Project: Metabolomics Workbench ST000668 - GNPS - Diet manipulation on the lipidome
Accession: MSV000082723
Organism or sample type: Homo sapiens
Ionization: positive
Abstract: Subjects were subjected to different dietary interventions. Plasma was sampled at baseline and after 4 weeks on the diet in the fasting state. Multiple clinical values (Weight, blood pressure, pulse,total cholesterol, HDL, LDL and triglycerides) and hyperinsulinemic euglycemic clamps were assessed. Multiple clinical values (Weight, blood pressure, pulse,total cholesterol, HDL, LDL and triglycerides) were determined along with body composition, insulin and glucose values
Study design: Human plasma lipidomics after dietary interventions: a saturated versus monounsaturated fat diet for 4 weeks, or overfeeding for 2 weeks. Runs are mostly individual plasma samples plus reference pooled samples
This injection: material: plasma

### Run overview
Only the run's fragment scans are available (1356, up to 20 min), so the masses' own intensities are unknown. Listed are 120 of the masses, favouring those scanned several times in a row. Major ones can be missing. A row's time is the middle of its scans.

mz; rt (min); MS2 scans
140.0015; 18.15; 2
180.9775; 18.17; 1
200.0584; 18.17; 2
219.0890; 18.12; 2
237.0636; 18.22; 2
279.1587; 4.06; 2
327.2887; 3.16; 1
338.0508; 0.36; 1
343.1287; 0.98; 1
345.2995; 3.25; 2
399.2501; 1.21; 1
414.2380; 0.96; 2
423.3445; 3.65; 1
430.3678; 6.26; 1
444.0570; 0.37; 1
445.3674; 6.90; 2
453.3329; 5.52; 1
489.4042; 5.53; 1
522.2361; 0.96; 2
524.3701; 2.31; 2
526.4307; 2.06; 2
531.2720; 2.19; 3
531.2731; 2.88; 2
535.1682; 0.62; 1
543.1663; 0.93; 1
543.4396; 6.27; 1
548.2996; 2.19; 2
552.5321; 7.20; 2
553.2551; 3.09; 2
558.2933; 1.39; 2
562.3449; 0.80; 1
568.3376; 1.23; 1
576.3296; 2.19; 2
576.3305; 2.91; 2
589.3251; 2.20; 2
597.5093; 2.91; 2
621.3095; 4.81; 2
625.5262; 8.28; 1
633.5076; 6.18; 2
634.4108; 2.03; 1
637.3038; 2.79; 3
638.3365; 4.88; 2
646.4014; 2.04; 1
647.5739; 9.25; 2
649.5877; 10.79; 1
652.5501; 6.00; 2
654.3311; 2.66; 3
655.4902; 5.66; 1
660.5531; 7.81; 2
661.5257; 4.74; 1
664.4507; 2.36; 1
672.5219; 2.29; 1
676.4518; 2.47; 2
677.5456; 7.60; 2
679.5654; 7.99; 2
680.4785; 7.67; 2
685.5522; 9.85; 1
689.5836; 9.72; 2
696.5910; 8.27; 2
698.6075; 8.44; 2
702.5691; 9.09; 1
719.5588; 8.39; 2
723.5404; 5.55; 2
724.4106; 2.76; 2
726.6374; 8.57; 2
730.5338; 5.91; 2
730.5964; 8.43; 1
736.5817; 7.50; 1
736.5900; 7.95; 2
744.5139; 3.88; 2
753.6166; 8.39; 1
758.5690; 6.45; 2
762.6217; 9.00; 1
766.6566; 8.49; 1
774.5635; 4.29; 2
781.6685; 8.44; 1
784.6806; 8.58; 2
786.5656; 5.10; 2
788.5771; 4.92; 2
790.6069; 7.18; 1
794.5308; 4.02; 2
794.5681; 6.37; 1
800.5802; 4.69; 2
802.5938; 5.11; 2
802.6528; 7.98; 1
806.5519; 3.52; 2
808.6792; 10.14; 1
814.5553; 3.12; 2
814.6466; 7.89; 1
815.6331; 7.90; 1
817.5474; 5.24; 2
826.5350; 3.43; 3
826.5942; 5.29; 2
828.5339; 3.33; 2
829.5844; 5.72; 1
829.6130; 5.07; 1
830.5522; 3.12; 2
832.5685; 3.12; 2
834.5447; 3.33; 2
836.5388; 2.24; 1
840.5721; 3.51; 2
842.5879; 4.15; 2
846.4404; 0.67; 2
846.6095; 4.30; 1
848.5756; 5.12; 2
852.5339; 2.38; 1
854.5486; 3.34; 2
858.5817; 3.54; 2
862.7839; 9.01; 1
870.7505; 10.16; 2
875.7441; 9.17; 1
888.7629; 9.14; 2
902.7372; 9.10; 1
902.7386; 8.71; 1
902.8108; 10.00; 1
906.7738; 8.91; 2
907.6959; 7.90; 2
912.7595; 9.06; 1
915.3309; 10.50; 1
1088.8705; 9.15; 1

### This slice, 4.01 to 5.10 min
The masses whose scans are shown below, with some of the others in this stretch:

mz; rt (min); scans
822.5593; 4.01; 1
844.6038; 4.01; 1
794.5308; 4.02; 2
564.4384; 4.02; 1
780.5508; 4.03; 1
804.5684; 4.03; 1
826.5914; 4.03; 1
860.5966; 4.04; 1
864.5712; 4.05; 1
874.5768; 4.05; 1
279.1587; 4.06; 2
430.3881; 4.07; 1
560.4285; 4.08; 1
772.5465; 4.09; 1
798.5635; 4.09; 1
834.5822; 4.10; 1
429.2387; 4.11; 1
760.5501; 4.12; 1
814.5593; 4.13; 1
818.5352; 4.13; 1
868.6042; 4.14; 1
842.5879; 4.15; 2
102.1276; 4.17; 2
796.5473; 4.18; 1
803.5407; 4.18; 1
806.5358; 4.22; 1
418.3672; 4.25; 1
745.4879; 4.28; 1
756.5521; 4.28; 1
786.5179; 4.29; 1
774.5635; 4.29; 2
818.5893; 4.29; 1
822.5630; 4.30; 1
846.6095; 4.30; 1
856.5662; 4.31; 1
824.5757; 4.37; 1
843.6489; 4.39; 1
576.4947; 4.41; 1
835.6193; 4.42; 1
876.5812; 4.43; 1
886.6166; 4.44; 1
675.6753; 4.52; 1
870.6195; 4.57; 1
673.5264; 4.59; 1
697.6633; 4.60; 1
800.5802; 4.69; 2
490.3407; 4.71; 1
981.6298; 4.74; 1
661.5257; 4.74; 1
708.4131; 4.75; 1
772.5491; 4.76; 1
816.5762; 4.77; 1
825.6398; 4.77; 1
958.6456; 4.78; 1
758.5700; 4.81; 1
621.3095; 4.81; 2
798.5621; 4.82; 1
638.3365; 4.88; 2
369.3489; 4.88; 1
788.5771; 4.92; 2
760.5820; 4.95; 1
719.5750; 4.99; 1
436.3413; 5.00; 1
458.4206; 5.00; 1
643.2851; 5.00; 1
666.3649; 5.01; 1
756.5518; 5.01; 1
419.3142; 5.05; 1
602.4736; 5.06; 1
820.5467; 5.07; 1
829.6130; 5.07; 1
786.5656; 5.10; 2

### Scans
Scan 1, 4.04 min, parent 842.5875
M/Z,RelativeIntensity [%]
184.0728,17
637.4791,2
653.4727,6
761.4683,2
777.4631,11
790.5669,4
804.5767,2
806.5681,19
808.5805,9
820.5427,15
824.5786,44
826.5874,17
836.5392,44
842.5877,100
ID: Neutral losses: H2O to 824.5786, 2 H2O to 806.5681.

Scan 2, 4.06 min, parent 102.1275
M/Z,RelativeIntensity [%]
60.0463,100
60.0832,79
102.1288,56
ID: Best ion formula, uncertain: C6H16N+. Much of the strong signal is not assigned to this ion.

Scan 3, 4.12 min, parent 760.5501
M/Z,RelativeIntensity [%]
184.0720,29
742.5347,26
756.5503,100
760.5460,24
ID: Best ion formula, uncertain: C41H79NO9P+. Much of the strong signal is not assigned to this ion.

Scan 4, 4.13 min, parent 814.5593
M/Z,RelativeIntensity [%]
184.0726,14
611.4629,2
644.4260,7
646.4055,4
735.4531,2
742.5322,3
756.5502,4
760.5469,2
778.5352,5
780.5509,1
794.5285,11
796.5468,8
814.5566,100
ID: Best ion formula, uncertain: C44H81NO10P+. Confidence 0.79.
Annotated peaks:
  611.4629: C32H68O8P+
  644.4260: C34H63NO8P+
  646.4055: C33H61NO9P+
  756.5502: C42H79NO8P+
  760.5469: C41H79NO9P+
  778.5352: C44H77NO8P+
  796.5468: C44H79NO9P+
  814.5566: C44H81NO10P+ precursor

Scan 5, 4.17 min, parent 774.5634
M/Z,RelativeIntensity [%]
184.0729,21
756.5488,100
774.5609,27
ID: Tentatively the lipid PC 34:2;O (C42H80NO9P, [M+H]+). Confidence 0.60.
Annotated peaks:
  756.5488: C42H79NO8P+
  774.5609: C42H81NO9P+ precursor

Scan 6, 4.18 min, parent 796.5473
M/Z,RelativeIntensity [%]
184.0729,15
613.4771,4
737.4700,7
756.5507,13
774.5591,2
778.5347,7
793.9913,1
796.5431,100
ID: Tentatively the lipid PC 36:5;O (C44H78NO9P, [M+H]+). A better scan would help confirm this. Confidence 0.61.
Annotated peaks:
  737.4700: C41H70O9P+
  778.5347: C44H77NO8P+
  796.5431: C44H79NO9P+ precursor

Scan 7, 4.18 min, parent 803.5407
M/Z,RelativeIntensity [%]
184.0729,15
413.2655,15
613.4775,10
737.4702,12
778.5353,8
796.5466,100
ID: Best ion formula, uncertain: C48H76NaO8+. Much of the strong signal is not assigned to this ion.

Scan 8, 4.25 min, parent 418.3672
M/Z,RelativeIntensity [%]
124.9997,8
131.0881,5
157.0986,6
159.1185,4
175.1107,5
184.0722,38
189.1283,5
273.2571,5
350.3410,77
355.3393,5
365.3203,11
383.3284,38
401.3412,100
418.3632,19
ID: Precursor ion composition C27H48NO2+; no structure assigned.
Annotated peaks:
  175.1107: C12H15O+
  273.2571: C20H33+
  350.3410: C23H44NO+
  365.3203: C27H41+
  383.3284: C27H43O+
  401.3412: C27H45O2+
  418.3632: C27H48NO2+ precursor

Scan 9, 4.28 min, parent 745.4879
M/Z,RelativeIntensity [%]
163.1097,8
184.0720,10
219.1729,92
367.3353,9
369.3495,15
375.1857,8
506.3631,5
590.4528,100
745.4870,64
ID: [M+NH4]+ of C44H61N3O6; best candidate, uncertain: CC(C)(C)c1cc(Cn2c(=O)n(Cc3cc(C(C)(C)C)c(O)c(C(C)(C)C)c3)c(=O)n(Cc3cc(C(C)(C)C)c(O)c(C(C)(C)C)c3)c2=O)ccc1O. Confidence 0.61. Class: Benzene and substituted derivatives. A better scan would help confirm this.
Ranked candidates for C44H61N3O6 [M+NH4]+:
  CC(C)(C)c1cc(Cn2c(=O)n(Cc3cc(C(C)(C)C)c(O)c(C(C)(C)C)c3)c(=O)n(Cc3cc(C(C)(C)C)c(O)c(C(C)(C)C)c3)c2=O)ccc1O (0.61)
  something else (0.39)
Annotated peaks:
  367.3353: C27H43+
  369.3495: C27H45+
  375.1857: C27H23N2+
  506.3631: C33H48NO3+
  745.4870: C44H65N4O6+ precursor

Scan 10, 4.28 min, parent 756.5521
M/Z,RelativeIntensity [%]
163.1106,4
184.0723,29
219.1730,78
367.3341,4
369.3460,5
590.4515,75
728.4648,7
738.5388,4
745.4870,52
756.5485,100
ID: Ion C42H79NO8P+, likely [M+H]+ of C42H78NO8P; structure open. Confidence 0.77. Class: Glycerophospholipids.
Annotated peaks:
  163.1106: C11H15O+
  219.1730: C15H23O+
  367.3341: C27H43+
  590.4515: C32H65NO6P+
  738.5388: C42H77NO7P+
  756.5485: C42H79NO8P+ precursor

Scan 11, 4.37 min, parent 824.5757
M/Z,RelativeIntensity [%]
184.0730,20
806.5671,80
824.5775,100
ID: Tentatively the lipid PC 38:5;O (C46H82NO9P, [M+H]+). Confidence 0.57.
Annotated peaks:
  806.5671: C46H81NO8P+
  824.5775: C46H83NO9P+ precursor

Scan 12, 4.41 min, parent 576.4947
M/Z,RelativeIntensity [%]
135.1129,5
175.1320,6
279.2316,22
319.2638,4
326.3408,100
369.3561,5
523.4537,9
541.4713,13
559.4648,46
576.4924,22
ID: Best ion formula, uncertain: C36H66NO4+. A better scan would help confirm this. Confidence 0.78.
Annotated peaks:
  175.1320: C9H19O3+
  279.2316: C18H31O2+
  319.2638: C21H35O2+
  326.3408: C21H44NO+
  576.4924: C36H66NO4+ precursor

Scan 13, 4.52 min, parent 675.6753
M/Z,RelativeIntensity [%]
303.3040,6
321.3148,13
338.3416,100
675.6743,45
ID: Ion formula C44H87N2O2+; adduct and structure open. Confidence 0.98. Class: Fatty Acyls.
Annotated peaks:
  303.3040: C22H39+
  321.3148: C22H41O+
  338.3416: C22H44NO+
  675.6743: C44H87N2O2+ precursor

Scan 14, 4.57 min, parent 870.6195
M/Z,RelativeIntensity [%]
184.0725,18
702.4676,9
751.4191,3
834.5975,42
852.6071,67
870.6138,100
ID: Neutral losses: H2O to 852.6071, 2 H2O to 834.5975.

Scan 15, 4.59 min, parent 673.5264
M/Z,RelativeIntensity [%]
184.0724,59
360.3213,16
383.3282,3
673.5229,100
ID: Level 3: SM 32:2;O2 | C37H73N2O6P | [M+H]+.
Annotated peaks:
  383.3282: C22H43N2O3+
  673.5229: C37H74N2O6P+ precursor

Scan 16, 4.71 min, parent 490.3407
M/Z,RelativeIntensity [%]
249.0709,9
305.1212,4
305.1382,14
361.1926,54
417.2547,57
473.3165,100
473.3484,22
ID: Best ion formula, uncertain: C29H49NO3P+. Confidence 0.78. Class: Benzene and substituted derivatives.
Annotated peaks:
  361.1926: C21H30O3P+
  417.2547: C25H38O3P+
  473.3165: C29H46O3P+

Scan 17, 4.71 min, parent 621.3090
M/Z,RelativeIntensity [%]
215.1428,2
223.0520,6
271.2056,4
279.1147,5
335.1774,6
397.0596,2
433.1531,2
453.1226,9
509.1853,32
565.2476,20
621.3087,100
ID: Ion C33H51O7P2+, likely [M+H]+ of C33H50O7P2; structure open. Confidence 0.94. Class: Benzene and substituted derivatives.
Annotated peaks:
  215.1428: C15H19O+
  223.0520: C11H12O3P+
  271.2056: C19H27O+
  279.1147: C15H20O3P+
  397.0596: C17H19O7P2+
  433.1531: C19H31O7P2+
  453.1226: C21H27O7P2+
  509.1853: C25H35O7P2+
  565.2476: C29H43O7P2+
  621.3087: C33H51O7P2+ precursor

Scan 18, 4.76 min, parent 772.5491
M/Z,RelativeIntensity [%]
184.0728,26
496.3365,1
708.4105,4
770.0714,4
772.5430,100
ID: Likely the lipid PC 34:3;O (C42H78NO9P, [M+H]+). Confidence 0.81.
Annotated peaks:
  496.3365: C24H51NO7P+
  772.5430: C42H79NO9P+ precursor

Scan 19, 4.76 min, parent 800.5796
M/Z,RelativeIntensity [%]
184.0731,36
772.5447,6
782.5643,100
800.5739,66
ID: Tentatively the lipid PC 36:3;O (C44H82NO9P, [M+H]+). Confidence 0.58.
Annotated peaks:
  772.5447: C42H79NO9P+
  782.5643: C44H81NO8P+
  800.5739: C44H83NO9P+ precursor

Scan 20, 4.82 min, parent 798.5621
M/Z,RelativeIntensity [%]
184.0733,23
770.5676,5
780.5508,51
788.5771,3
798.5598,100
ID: Tentatively the lipid PC 36:4;O (C44H80NO9P, [M+H]+). Confidence 0.54.
Annotated peaks:
  770.5676: C43H81NO8P+
  780.5508: C44H79NO8P+
  798.5598: C44H81NO9P+ precursor

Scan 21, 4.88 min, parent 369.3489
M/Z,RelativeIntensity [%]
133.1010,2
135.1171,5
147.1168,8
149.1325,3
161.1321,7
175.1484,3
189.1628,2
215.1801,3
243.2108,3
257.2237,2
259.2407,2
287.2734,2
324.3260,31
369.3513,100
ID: Ion formula C27H45+; adduct and structure open.

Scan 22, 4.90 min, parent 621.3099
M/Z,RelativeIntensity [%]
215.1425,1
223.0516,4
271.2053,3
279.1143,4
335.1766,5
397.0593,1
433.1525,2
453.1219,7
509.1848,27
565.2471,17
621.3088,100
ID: Ion C33H51O7P2+, likely [M+H]+ of C33H50O7P2; structure open. Confidence 0.93. Class: Benzene and substituted derivatives.
Annotated peaks:
  215.1425: C15H19O+
  223.0516: C11H12O3P+
  271.2053: C19H27O+
  279.1143: C15H20O3P+
  335.1766: C19H28O3P+
  397.0593: C17H19O7P2+
  433.1525: C19H31O7P2+
  453.1219: C21H27O7P2+
  509.1848: C25H35O7P2+
  565.2471: C29H43O7P2+
  621.3088: C33H51O7P2+ precursor

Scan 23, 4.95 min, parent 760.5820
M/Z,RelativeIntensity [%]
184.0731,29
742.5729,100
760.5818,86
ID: Best ion formula, uncertain: C42H83NO8P+. Confidence 0.61.
Annotated peaks:
  742.5729: C42H81NO7P+
  760.5818: C42H83NO8P+ precursor

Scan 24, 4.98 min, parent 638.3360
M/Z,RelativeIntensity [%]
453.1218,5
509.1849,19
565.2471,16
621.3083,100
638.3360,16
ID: This mass peaks at the same time as that of scan 17, and the two masses fit one molecule, C33H50O7P2, as [M+H]+ there and [M+NH4]+ here. The ion is then C33H54NO7P2+.
Ranked candidates for C33H50O7P2 [M+NH4]+:
  CC(C)(C)c1ccc(OP2OCC3(CO2)COP(=O)(Oc2ccc(C(C)(C)C)cc2C(C)(C)C)OC3)c(C(C)(C)C)c1 (0.39)
  something else (0.61)
Annotated peaks:
  453.1218: C21H27O7P2+
  509.1849: C25H35O7P2+
  565.2471: C29H43O7P2+
  621.3083: C33H51O7P2+
  638.3360: C33H54NO7P2+ precursor

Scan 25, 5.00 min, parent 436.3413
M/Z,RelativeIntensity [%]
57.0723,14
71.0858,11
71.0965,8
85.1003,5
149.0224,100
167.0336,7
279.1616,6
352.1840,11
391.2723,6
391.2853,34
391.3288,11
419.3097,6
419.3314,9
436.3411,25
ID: Ion C26H46NO4+, likely [M+NH4]+ of C26H42O4; structure open. Confidence 0.88. Class: Benzene and substituted derivatives. A better scan would help confirm this.
Annotated peaks:
  71.0858: C5H11+
  85.1003: C6H13+
  149.0224: C8H5O3+
  167.0336: C8H7O4+
  391.2853: C24H39O4+
  436.3411: C26H46NO4+ precursor

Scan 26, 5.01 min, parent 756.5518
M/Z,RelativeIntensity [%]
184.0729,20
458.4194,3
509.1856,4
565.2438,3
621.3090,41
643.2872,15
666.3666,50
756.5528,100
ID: Best ion formula, uncertain: C42H79NO8P+.

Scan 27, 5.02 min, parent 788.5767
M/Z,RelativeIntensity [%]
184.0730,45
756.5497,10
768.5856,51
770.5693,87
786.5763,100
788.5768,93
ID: Neutral losses: H2O to 770.5693, CH4O to 756.5497.

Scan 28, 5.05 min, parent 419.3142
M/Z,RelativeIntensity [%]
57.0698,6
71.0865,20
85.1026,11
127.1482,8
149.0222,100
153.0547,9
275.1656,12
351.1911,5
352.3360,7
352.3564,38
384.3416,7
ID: Tentatively Diisononyl phthalate, CC(C)CCCCCCOC(=O)c1ccccc1C(=O)OCCCCCCC(C)C or a related isomer (C26H42O4, [M+H]+). Confidence 0.59. Class: Benzene and substituted derivatives. A better scan would help confirm this.
Ranked candidates for C26H42O4 [M+H]+:
  Diisononyl phthalate, CC(C)CCCCCCOC(=O)c1ccccc1C(=O)OCCCCCCC(C)C (0.34)
  Dinonyl phthalate, CCCCCCCCCOC(=O)c1ccccc1C(=O)OCCCCCCCCC (0.10)
  Bis(3,5,5-trimethylhexyl) phthalate, CC(CCOC(=O)c1ccccc1C(=O)OCCC(C)CC(C)(C)C)CC(C)(C)C (0.04)
  Di(2,6-dimethyl-4-heptyl) phthalate, CC(C)CC(CC(C)C)OC(=O)c1ccccc1C(=O)OC(CC(C)C)CC(C)C (0.03)
  bis(4,6-dimethylheptyl) benzene-1,2-dicarboxylate, CC(C)CC(C)CCCOC(=O)c1ccccc1C(=O)OCCCC(C)CC(C)C (0.03)
  something else (0.46)
Annotated peaks:
  57.0698: C4H9+
  127.1482: C9H19+
  149.0222: C8H5O3+
  153.0547: C8H9O3+

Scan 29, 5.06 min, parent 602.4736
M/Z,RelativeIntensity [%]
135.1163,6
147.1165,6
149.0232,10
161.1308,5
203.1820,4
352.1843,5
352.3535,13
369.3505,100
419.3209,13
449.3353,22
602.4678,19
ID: Low-mass fragments fit 147.1165 C11H15+, 135.1163 C10H15+.

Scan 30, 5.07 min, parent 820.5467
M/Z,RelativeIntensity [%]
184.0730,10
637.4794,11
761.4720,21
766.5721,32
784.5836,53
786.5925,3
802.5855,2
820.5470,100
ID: Ion formula C44H80NNaO9P+; adduct and structure open.

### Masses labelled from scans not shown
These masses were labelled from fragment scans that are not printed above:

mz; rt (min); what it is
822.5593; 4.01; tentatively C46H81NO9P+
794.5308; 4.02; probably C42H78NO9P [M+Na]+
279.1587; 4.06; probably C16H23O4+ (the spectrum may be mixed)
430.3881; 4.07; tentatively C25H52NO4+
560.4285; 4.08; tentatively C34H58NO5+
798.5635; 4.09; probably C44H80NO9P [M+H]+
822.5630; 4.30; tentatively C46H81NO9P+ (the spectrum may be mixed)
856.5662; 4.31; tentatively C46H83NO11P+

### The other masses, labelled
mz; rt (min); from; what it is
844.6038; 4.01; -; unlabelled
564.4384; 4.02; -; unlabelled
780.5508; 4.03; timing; probably [M+H-H2O]+ of the molecule that gives 798.5635 (C44H80NO9P)
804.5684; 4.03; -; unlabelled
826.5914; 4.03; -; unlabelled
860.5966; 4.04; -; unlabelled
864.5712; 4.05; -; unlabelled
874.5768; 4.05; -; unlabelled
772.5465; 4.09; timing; probably [M+H]+ of the molecule that gives 794.5308 (C42H78NO9P)
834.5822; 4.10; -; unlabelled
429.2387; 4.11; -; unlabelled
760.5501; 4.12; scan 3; tentatively C41H79NO9P+ (the spectrum may be mixed)
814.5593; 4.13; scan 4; tentatively C44H81NO10P+
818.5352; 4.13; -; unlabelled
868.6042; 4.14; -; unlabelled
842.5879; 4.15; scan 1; unlabelled
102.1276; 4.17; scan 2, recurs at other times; tentatively C6H16N+ (the spectrum may be mixed) (perhaps background, or a peak's tail)
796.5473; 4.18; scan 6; tentatively PC 36:5;O, C44H78NO9P [M+H]+
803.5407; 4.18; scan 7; tentatively C48H76NaO8+ (the spectrum may be mixed)
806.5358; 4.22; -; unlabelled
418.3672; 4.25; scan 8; C27H48NO2+
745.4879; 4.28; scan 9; tentatively CC(C)(C)c1cc(Cn2c(=O)n(Cc3cc(C(C)(C)C)c(O)c(C(C)(C)C)c3)c(=O)n(Cc3cc(C(C)(C)C)c(O)c(C(C)(C)C)c3)c2=O)ccc1O, C44H61N3O6 [M+NH4]+, usually a lab contaminant
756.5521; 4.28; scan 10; probably C42H78NO8P [M+H]+
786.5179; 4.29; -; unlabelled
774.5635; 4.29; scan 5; tentatively PC 34:2;O, C42H80NO9P [M+H]+
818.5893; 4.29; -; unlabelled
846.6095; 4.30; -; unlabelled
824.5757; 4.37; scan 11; tentatively PC 38:5;O, C46H82NO9P [M+H]+
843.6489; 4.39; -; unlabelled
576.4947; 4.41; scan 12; tentatively C36H66NO4+
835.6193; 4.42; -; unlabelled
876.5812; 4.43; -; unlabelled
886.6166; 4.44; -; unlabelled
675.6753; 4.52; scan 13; C44H87N2O2+
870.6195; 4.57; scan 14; unlabelled
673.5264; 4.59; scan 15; SM 32:2;O2, C37H73N2O6P [M+H]+
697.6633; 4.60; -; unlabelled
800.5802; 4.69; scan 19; tentatively PC 36:3;O, C44H82NO9P [M+H]+
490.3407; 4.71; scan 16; tentatively C29H49NO3P+
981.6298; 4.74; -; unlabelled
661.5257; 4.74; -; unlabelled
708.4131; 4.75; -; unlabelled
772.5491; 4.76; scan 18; likely PC 34:3;O, C42H78NO9P [M+H]+
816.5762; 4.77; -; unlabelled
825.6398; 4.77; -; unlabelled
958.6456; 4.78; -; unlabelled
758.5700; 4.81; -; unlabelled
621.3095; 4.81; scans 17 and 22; probably C33H50O7P2 [M+H]+
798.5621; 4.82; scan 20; tentatively PC 36:4;O, C44H80NO9P [M+H]+
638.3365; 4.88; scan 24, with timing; probably [M+NH4]+ of the molecule that gives 621.3095 (C33H50O7P2)
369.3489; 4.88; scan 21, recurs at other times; probably C27H45+ (perhaps background, or a peak's tail)
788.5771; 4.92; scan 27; unlabelled
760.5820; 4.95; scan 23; tentatively C42H83NO8P+
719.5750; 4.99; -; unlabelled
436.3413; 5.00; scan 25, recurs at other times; probably C26H42O4 [M+NH4]+ (perhaps background, or a peak's tail)
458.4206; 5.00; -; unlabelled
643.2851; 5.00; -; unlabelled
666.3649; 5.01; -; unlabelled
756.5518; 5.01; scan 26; tentatively C42H79NO8P+
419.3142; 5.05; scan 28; tentatively Diisononyl phthalate or an isomer, C26H42O4 [M+H]+, usually a lab contaminant
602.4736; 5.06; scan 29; unlabelled
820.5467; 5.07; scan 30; probably C44H80NNaO9P+
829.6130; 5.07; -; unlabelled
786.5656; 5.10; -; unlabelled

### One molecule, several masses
- At 4.02 min, 2 masses probably come from one molecule, C42H78NO9P: 794.5308 [M+Na]+ and 772.5465 [M+H]+.
- At 4.09 min, 2 masses probably come from one molecule, C44H80NO9P: 798.5635 [M+H]+ and 780.5508 [M+H-H2O]+.
- At 4.81 min, 2 masses probably come from one molecule, C33H50O7P2: 621.3095 [M+H]+ and 638.3365 [M+NH4]+.